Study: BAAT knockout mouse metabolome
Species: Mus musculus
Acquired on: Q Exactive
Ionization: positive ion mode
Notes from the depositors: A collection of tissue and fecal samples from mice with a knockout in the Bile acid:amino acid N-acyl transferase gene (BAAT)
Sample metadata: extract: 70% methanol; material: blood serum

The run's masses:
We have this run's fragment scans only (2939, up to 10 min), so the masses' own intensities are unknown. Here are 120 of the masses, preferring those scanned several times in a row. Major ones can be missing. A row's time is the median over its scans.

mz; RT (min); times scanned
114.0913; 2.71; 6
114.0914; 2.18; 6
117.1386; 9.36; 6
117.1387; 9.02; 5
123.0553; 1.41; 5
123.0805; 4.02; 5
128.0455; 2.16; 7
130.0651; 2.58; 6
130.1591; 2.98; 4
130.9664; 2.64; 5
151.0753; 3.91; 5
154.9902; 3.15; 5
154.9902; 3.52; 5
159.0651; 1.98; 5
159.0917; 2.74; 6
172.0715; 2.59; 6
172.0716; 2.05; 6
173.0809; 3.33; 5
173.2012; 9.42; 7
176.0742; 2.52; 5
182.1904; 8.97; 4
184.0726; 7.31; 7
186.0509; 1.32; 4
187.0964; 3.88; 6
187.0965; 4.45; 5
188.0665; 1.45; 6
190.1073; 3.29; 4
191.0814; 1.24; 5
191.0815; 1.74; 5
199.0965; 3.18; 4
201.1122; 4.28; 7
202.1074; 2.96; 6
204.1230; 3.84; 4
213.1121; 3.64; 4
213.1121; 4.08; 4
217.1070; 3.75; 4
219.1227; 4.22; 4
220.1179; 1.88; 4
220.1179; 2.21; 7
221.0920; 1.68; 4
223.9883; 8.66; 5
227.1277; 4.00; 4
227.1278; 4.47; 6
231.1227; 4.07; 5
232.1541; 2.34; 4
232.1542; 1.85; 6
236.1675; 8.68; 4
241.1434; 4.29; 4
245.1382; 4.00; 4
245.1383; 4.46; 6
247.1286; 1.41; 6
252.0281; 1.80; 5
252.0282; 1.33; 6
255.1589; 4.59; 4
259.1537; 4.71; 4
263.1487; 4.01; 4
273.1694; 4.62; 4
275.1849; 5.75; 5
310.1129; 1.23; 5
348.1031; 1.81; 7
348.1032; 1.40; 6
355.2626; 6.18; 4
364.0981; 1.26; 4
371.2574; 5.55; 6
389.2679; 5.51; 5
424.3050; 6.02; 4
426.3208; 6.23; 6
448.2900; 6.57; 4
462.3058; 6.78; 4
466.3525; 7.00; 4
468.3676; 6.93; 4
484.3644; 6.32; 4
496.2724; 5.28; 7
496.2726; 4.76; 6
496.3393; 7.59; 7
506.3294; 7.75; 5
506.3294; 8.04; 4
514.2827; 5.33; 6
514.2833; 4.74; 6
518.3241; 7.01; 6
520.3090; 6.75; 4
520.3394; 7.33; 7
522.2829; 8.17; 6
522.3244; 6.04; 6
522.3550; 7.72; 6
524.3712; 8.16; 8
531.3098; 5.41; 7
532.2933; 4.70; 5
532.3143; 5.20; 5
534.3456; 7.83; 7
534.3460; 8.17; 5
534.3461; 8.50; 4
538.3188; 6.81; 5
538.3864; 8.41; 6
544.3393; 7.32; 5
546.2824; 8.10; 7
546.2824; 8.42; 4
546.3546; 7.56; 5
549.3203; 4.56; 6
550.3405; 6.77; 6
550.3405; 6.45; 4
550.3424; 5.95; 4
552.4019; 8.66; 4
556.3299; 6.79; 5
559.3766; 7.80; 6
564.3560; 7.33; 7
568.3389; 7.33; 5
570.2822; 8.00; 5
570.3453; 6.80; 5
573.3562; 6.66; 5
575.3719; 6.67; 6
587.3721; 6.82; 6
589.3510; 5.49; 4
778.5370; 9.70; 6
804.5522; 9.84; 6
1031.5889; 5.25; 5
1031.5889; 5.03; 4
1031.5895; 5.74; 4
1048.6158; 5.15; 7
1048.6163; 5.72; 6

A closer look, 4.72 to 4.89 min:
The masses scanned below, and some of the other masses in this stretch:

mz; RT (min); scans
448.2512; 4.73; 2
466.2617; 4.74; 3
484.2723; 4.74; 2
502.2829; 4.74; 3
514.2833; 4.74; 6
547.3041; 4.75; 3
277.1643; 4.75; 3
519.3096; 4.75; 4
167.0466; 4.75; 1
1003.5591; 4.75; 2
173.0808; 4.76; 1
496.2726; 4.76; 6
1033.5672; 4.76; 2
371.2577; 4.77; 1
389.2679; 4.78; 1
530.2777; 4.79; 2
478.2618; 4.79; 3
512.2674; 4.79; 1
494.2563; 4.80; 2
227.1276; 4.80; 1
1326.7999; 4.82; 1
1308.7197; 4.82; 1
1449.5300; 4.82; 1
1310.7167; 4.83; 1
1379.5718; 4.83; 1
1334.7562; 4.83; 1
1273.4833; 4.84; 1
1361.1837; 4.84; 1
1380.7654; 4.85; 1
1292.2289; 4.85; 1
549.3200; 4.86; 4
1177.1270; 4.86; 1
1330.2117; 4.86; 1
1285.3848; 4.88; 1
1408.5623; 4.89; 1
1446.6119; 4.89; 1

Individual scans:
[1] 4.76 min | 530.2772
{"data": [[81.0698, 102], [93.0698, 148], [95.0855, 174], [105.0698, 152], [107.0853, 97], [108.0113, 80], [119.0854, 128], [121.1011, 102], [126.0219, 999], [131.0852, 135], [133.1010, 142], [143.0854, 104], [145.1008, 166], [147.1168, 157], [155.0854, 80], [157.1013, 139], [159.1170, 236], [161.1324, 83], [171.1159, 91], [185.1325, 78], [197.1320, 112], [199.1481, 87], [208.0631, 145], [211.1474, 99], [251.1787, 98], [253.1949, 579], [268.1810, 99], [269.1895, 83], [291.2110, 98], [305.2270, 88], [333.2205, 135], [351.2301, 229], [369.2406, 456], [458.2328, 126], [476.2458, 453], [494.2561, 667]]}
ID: Ion C26H44NO8S+, likely [M+H]+ of C26H43NO8S; structure open. Estimated probability 0.90. Class: Steroids and steroid derivatives.
Peak assignments: 494.2561 = C26H40NO6S+ (2 H2O lost); 476.2458 = C26H38NO5S+ (3 H2O lost); 458.2328 = C23H38O7S+•; 369.2406 = C24H33O3+; 333.2205 = C24H29O+; 305.2270 = C23H29+; 291.2110 = C22H27+; 269.1895 = C19H25O+; 253.1949 = C19H25+; 251.1787 = C19H23+; 211.1474 = C16H19+; 208.0631 = C7H14NO4S+; 199.1481 = C15H19+; 197.1320 = C15H17+; 185.1325 = C14H17+; 171.1159 = C13H15+; 161.1324 = C12H17+; 159.1170 = C12H15+; 157.1013 = C12H13+; 155.0854 = C12H11+; 147.1168 = C11H15+; 145.1008 = C11H13+; 143.0854 = C11H11+; 133.1010 = C10H13+; 131.0852 = C10H11+; 126.0219 = C2H8NO3S+; 121.1011 = C9H13+; 119.0854 = C9H11+; 108.0113 = C2H6NO2S+; 107.0853 = C8H11+; 105.0698 = C8H9+; 95.0855 = C7H11+; 93.0698 = C7H9+; 81.0698 = C6H9+
Candidates for C26H43NO8S [M+H]+, with the chance of each: 10% CC(C=CC(=O)NCCS(=O)(=O)O)C1CCC2C3C(O)C(O)C4CC(O)CCC4(C)C3CC(O)C12C; 90% not listed

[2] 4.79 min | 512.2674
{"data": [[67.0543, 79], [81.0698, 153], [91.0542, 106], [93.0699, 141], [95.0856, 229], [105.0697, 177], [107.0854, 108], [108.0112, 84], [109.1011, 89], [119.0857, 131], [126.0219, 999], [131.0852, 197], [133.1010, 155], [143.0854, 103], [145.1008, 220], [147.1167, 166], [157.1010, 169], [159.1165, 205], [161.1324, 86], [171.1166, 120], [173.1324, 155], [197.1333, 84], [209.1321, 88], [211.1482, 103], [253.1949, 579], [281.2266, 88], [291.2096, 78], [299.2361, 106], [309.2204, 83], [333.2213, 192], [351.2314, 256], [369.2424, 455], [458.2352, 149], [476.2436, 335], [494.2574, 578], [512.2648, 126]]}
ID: Appears at about the same time as scan 1, and the two masses fit one molecule, C26H43NO8S, as [M+H]+ there and [M+H-H2O]+ here. The ion is then C26H42NO7S+.
Peak assignments: 512.2648 = C26H42NO7S+ precursor; 494.2574 = C26H40NO6S+ (H2O lost); 458.2352 = C26H36NO4S+ (3 H2O lost); 369.2424 = C24H33O3+; 351.2314 = C24H31O2+; 333.2213 = C24H29O+; 309.2204 = C22H29O+; 299.2361 = C21H31O+; 281.2266 = C21H29+; 253.1949 = C19H25+; 211.1482 = C16H19+; 209.1321 = C16H17+; 197.1333 = C15H17+; 173.1324 = C13H17+; 171.1166 = C13H15+; 161.1324 = C12H17+; 159.1165 = C12H15+; 157.1010 = C12H13+; 147.1167 = C11H15+; 145.1008 = C11H13+; 143.0854 = C11H11+; 133.1010 = C10H13+; 131.0852 = C10H11+; 126.0219 = C2H8NO3S+; 119.0857 = C9H11+; 109.1011 = C8H13+; 108.0112 = C2H6NO2S+; 107.0854 = C8H11+; 105.0697 = C8H9+; 95.0856 = C7H11+; 93.0699 = C7H9+; 91.0542 = C7H7+; 81.0698 = C6H9+; 67.0543 = C5H7+

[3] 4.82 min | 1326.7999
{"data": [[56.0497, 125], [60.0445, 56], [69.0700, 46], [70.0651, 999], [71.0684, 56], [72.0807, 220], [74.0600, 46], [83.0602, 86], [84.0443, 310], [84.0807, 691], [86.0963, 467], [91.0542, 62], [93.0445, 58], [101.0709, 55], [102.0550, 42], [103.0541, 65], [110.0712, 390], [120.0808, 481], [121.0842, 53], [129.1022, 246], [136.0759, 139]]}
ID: Low-mass fragments fit 136.0759 C8H10NO+, 129.1022 C6H13N2O+, 120.0808 C8H10N+, 110.0712 C5H8N3+, 103.0541 C8H7+, 101.0709 C4H9N2O+, 93.0445 C5H5N2+, 91.0542 C7H7+, 86.0963 C5H12N+, 84.0807 C5H10N+, 84.0443 C4H6NO+, 83.0602 C4H7N2+, 72.0807 C4H10N+, 70.0651 C4H8N+, 60.0445 C2H6NO+, 56.0497 C3H6N+. Often a marker: 120.0808 (phenylalanine immonium), 110.0712 (histidine immonium), 86.0963 (leucine or isoleucine immonium); isomers are possible. Formula: undetermined. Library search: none.

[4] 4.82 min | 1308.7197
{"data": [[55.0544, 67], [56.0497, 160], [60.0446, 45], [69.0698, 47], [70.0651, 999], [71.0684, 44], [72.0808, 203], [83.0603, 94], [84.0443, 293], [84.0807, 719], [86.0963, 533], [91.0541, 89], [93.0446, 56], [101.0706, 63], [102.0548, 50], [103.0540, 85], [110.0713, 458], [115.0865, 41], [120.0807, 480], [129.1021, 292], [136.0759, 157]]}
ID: Low-mass fragments fit 136.0759 C8H10NO+, 129.1021 C6H13N2O+, 120.0807 C8H10N+, 110.0713 C5H8N3+, 103.0540 C8H7+, 102.0548 C4H8NO2+, 101.0706 C4H9N2O+, 93.0446 C5H5N2+, 91.0541 C7H7+, 86.0963 C5H12N+, 84.0807 C5H10N+, 84.0443 C4H6NO+, 83.0603 C4H7N2+, 72.0808 C4H10N+, 70.0651 C4H8N+, 56.0497 C3H6N+, 55.0544 C4H7+. Often a marker: 136.0759 (tyrosine immonium), 120.0807 (phenylalanine immonium), 110.0713 (histidine immonium); isomers are possible. Formula: undetermined. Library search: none.

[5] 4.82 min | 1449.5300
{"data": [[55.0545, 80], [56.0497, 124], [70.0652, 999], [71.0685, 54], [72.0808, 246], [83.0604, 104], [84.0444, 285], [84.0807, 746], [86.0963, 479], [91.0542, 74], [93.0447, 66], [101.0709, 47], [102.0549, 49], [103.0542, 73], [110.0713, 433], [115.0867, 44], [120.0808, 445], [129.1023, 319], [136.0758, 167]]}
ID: Low-mass fragments fit 136.0758 C8H10NO+, 129.1023 C6H13N2O+, 120.0808 C8H10N+, 110.0713 C5H8N3+, 103.0542 C8H7+, 93.0447 C5H5N2+, 91.0542 C7H7+, 86.0963 C5H12N+, 84.0807 C5H10N+, 84.0444 C4H6NO+, 83.0604 C4H7N2+, 72.0808 C4H10N+, 70.0652 C4H8N+, 56.0497 C3H6N+, 55.0545 C4H7+. Often a marker: 136.0758 (tyrosine immonium), 120.0808 (phenylalanine immonium), 110.0713 (histidine immonium); isomers are possible. Formula: undetermined. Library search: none.

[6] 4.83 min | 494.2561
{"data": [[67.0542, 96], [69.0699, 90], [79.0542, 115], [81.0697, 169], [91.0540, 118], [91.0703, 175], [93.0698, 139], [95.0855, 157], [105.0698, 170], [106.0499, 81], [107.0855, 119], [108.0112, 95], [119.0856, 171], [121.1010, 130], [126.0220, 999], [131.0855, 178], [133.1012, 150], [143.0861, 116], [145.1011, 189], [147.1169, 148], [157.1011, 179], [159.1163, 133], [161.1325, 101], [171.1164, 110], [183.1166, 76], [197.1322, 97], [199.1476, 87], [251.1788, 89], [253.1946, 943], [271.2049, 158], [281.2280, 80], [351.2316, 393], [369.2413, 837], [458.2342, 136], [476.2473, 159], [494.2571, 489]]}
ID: Comes out with scan 1, and the two masses fit one molecule, C26H43NO8S, as [M+H]+ there and [M+H-2H2O]+ here. So this ion is probably C26H40NO6S+.
Peak assignments: 494.2571 = C26H40NO6S+ precursor; 476.2473 = C26H38NO5S+ (H2O lost); 458.2342 = C26H36NO4S+ (2 H2O lost); 369.2413 = C24H33O3+; 351.2316 = C24H31O2+; 271.2049 = C19H27O+; 253.1946 = C19H25+; 251.1788 = C19H23+; 199.1476 = C15H19+; 197.1322 = C15H17+; 183.1166 = C14H15+; 171.1164 = C13H15+; 161.1325 = C12H17+; 159.1163 = C12H15+; 157.1011 = C12H13+; 147.1169 = C11H15+; 145.1011 = C11H13+; 143.0861 = C11H11+; 133.1012 = C10H13+; 131.0855 = C10H11+; 126.0220 = C2H8NO3S+; 121.1010 = C9H13+; 119.0856 = C9H11+; 108.0112 = C2H6NO2S+; 107.0855 = C8H11+; 106.0499 = C3H8NO3+; 105.0698 = C8H9+; 95.0855 = C7H11+; 93.0698 = C7H9+; 91.0540 = C7H7+; 81.0697 = C6H9+; 79.0542 = C6H7+; 69.0699 = C5H9+; 67.0542 = C5H7+
Candidates for C26H41NO7S [M+H-H2O]+, with the chance of each: 12% CC(C(=O)CC(=O)NCCS(=O)(=O)O)C1CCC2C3C(O)CC4CC(=O)CCC4(C)C3CCC12C (in silico); 88% not listed

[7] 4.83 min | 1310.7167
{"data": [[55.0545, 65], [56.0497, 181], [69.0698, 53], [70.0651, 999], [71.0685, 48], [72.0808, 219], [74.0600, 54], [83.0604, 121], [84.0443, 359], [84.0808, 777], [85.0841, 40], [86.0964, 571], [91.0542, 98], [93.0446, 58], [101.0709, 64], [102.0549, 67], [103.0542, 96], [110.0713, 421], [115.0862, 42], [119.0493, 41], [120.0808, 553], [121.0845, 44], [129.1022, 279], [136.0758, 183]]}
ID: Low-mass fragments fit 136.0758 C8H10NO+, 129.1022 C6H13N2O+, 120.0808 C8H10N+, 110.0713 C5H8N3+, 103.0542 C8H7+, 102.0549 C4H8NO2+, 101.0709 C4H9N2O+, 93.0446 C5H5N2+, 91.0542 C7H7+, 86.0964 C5H12N+, 84.0808 C5H10N+, 84.0443 C4H6NO+, 83.0604 C4H7N2+, 74.0600 C3H8NO+, 72.0808 C4H10N+, 70.0651 C4H8N+, 69.0698 C5H9+, 56.0497 C3H6N+, 55.0545 C4H7+. Often a marker: 136.0758 (tyrosine immonium), 120.0808 (phenylalanine immonium), 110.0713 (histidine immonium); isomers are possible. Formula: undetermined. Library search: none.

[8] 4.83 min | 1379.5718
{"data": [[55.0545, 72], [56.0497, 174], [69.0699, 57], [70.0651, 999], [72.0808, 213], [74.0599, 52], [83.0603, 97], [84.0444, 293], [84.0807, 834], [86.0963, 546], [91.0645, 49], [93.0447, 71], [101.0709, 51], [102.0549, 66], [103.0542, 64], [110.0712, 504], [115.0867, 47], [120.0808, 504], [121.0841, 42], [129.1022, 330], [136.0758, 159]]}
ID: Low-mass fragments fit 136.0758 C8H10NO+, 129.1022 C6H13N2O+, 120.0808 C8H10N+, 110.0712 C5H8N3+, 103.0542 C8H7+, 102.0549 C4H8NO2+, 101.0709 C4H9N2O+, 93.0447 C5H5N2+, 86.0963 C5H12N+, 84.0807 C5H10N+, 84.0444 C4H6NO+, 83.0603 C4H7N2+, 74.0599 C3H8NO+, 72.0808 C4H10N+, 70.0651 C4H8N+, 69.0699 C5H9+, 56.0497 C3H6N+, 55.0545 C4H7+. Often a marker: 136.0758 (tyrosine immonium), 120.0808 (phenylalanine immonium), 110.0712 (histidine immonium); isomers are possible. Formula: undetermined. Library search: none.

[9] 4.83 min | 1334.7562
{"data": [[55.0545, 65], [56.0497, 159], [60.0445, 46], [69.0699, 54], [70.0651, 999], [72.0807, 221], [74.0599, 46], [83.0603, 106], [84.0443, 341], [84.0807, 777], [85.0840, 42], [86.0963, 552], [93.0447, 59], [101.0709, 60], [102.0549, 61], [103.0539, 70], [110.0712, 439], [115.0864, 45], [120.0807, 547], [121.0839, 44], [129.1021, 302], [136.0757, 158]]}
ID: Low-mass fragments fit 136.0757 C8H10NO+, 129.1021 C6H13N2O+, 120.0807 C8H10N+, 110.0712 C5H8N3+, 103.0539 C8H7+, 102.0549 C4H8NO2+, 101.0709 C4H9N2O+, 93.0447 C5H5N2+, 86.0963 C5H12N+, 84.0807 C5H10N+, 84.0443 C4H6NO+, 83.0603 C4H7N2+, 72.0807 C4H10N+, 70.0651 C4H8N+, 69.0699 C5H9+, 56.0497 C3H6N+, 55.0545 C4H7+. Often a marker: 136.0757 (tyrosine immonium), 120.0807 (phenylalanine immonium), 110.0712 (histidine immonium); isomers are possible. Formula: undetermined. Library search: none.

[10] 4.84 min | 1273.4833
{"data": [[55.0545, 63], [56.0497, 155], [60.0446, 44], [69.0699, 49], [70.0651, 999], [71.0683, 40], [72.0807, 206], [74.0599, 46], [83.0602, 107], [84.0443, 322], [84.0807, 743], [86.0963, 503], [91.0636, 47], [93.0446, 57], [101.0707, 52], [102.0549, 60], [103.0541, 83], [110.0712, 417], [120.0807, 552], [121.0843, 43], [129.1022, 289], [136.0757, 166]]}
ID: Low-mass fragments fit 136.0757 C8H10NO+, 129.1022 C6H13N2O+, 120.0807 C8H10N+, 110.0712 C5H8N3+, 103.0541 C8H7+, 102.0549 C4H8NO2+, 101.0707 C4H9N2O+, 93.0446 C5H5N2+, 86.0963 C5H12N+, 84.0807 C5H10N+, 84.0443 C4H6NO+, 83.0602 C4H7N2+, 72.0807 C4H10N+, 70.0651 C4H8N+, 56.0497 C3H6N+, 55.0545 C4H7+. Often a marker: 136.0757 (tyrosine immonium), 120.0807 (phenylalanine immonium), 110.0712 (histidine immonium); isomers are possible. Formula: undetermined. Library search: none.

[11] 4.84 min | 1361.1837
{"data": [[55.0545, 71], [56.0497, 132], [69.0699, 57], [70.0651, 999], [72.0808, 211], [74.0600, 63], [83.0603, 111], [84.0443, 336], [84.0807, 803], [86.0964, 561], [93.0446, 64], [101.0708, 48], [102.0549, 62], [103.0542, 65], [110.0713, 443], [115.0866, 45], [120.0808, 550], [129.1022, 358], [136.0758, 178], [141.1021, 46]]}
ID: Low-mass fragments fit 136.0758 C8H10NO+, 129.1022 C6H13N2O+, 120.0808 C8H10N+, 110.0713 C5H8N3+, 103.0542 C8H7+, 102.0549 C4H8NO2+, 93.0446 C5H5N2+, 86.0964 C5H12N+, 84.0807 C5H10N+, 84.0443 C4H6NO+, 83.0603 C4H7N2+, 74.0600 C3H8NO+, 72.0808 C4H10N+, 70.0651 C4H8N+, 69.0699 C5H9+, 56.0497 C3H6N+, 55.0545 C4H7+. Often a marker: 136.0758 (tyrosine immonium), 120.0808 (phenylalanine immonium), 110.0713 (histidine immonium); isomers are possible. Formula: undetermined. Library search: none.

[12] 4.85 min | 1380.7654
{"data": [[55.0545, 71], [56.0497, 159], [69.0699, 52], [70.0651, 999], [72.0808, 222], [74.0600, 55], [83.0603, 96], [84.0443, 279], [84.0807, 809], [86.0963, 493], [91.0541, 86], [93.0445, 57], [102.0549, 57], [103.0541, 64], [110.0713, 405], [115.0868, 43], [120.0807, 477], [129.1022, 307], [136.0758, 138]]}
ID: Low-mass fragments fit 136.0758 C8H10NO+, 129.1022 C6H13N2O+, 120.0807 C8H10N+, 110.0713 C5H8N3+, 103.0541 C8H7+, 102.0549 C4H8NO2+, 93.0445 C5H5N2+, 91.0541 C7H7+, 86.0963 C5H12N+, 84.0807 C5H10N+, 84.0443 C4H6NO+, 83.0603 C4H7N2+, 74.0600 C3H8NO+, 72.0808 C4H10N+, 70.0651 C4H8N+, 69.0699 C5H9+, 56.0497 C3H6N+, 55.0545 C4H7+. Often a marker: 120.0807 (phenylalanine immonium), 110.0713 (histidine immonium), 86.0963 (leucine or isoleucine immonium); isomers are possible. Formula: undetermined. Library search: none.

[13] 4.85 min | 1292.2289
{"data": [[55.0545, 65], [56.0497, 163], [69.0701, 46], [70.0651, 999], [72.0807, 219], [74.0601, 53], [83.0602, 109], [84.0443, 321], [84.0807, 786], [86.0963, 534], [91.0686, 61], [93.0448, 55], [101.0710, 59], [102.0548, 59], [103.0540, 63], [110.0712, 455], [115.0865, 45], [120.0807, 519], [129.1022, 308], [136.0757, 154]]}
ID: Low-mass fragments fit 136.0757 C8H10NO+, 129.1022 C6H13N2O+, 120.0807 C8H10N+, 110.0712 C5H8N3+, 103.0540 C8H7+, 102.0548 C4H8NO2+, 101.0710 C4H9N2O+, 93.0448 C5H5N2+, 86.0963 C5H12N+, 84.0807 C5H10N+, 84.0443 C4H6NO+, 83.0602 C4H7N2+, 74.0601 C3H8NO+, 72.0807 C4H10N+, 70.0651 C4H8N+, 56.0497 C3H6N+, 55.0545 C4H7+. Often a marker: 136.0757 (tyrosine immonium), 120.0807 (phenylalanine immonium), 110.0712 (histidine immonium); isomers are possible. Formula: undetermined. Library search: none.

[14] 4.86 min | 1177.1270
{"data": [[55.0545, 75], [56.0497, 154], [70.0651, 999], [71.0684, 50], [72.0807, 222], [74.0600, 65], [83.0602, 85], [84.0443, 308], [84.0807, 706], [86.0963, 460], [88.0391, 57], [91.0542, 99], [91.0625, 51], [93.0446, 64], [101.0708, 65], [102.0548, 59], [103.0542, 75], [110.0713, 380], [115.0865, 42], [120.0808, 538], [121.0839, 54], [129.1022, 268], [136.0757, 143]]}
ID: Low-mass fragments fit 136.0757 C8H10NO+, 129.1022 C6H13N2O+, 120.0808 C8H10N+, 110.0713 C5H8N3+, 103.0542 C8H7+, 102.0548 C4H8NO2+, 101.0708 C4H9N2O+, 93.0446 C5H5N2+, 91.0542 C7H7+, 88.0391 C3H6NO2+, 86.0963 C5H12N+, 84.0807 C5H10N+, 84.0443 C4H6NO+, 83.0602 C4H7N2+, 74.0600 C3H8NO+, 72.0807 C4H10N+, 70.0651 C4H8N+, 56.0497 C3H6N+, 55.0545 C4H7+. Often a marker: 120.0808 (phenylalanine immonium), 110.0713 (histidine immonium), 86.0963 (leucine or isoleucine immonium); isomers are possible. Formula: undetermined. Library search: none.

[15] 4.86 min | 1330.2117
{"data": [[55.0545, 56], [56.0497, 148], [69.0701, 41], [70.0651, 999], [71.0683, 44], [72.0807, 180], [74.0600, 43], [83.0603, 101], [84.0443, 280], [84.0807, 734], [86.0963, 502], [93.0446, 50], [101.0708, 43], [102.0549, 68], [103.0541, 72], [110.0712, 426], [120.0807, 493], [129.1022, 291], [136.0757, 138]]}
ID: Low-mass fragments fit 136.0757 C8H10NO+, 129.1022 C6H13N2O+, 120.0807 C8H10N+, 110.0712 C5H8N3+, 103.0541 C8H7+, 102.0549 C4H8NO2+, 93.0446 C5H5N2+, 86.0963 C5H12N+, 84.0807 C5H10N+, 84.0443 C4H6NO+, 83.0603 C4H7N2+, 72.0807 C4H10N+, 70.0651 C4H8N+, 56.0497 C3H6N+, 55.0545 C4H7+. Often a marker: 120.0807 (phenylalanine immonium), 110.0712 (histidine immonium), 86.0963 (leucine or isoleucine immonium); isomers are possible. Formula: undetermined. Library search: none.

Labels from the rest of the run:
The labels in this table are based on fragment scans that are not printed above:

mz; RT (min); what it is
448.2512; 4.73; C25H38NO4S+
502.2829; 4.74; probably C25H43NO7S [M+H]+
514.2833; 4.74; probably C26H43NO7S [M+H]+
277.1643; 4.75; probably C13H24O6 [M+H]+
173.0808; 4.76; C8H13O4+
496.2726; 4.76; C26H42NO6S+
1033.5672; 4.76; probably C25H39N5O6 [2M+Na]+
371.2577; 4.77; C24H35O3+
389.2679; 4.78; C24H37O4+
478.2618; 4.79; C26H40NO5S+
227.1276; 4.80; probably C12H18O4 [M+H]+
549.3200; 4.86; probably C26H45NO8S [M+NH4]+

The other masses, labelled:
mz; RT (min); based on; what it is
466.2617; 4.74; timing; probably [M+H-2H2O]+ of the molecule that gives 502.2829 (C25H43NO7S)
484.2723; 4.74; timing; probably [M+H-H2O]+ of the molecule that gives 502.2829 (C25H43NO7S)
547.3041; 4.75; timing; probably [M+NH4]+ of the molecule that gives 530.2777 (C26H43NO8S)
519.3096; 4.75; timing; probably [M+NH4]+ of the molecule that gives 502.2829 (C25H43NO7S)
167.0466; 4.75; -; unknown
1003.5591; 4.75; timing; probably [2M+H]+ of the molecule that gives 502.2829 (C25H43NO7S)
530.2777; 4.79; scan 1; probably C26H43NO8S [M+H]+
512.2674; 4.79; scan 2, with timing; probably [M+H-H2O]+ of the molecule that gives 530.2777 (C26H43NO8S)
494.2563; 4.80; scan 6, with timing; probably [M+H-2H2O]+ of the molecule that gives 530.2777 (C26H43NO8S)
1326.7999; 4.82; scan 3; unknown
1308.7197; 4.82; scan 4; unknown
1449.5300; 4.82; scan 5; unknown
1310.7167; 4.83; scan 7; unknown
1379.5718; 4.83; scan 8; unknown
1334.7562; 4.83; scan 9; unknown
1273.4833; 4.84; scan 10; unknown
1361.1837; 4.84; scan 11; unknown
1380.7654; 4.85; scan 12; unknown
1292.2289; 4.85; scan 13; unknown
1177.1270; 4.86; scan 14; unknown
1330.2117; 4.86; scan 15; unknown
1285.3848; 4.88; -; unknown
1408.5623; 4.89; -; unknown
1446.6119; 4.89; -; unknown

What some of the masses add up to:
- At 4.74 min, 5 masses probably come from one molecule, C25H43NO7S: 502.2829 [M+H]+, 519.3096 [M+NH4]+, 484.2723 [M+H-H2O]+, 466.2617 [M+H-2H2O]+ and 1003.5591 [2M+H]+.
- At 4.79 min, 4 masses probably come from one molecule, C26H43NO8S: 530.2777 [M+H]+, 547.3041 [M+NH4]+, 512.2674 [M+H-H2O]+ and 494.2563 [M+H-2H2O]+.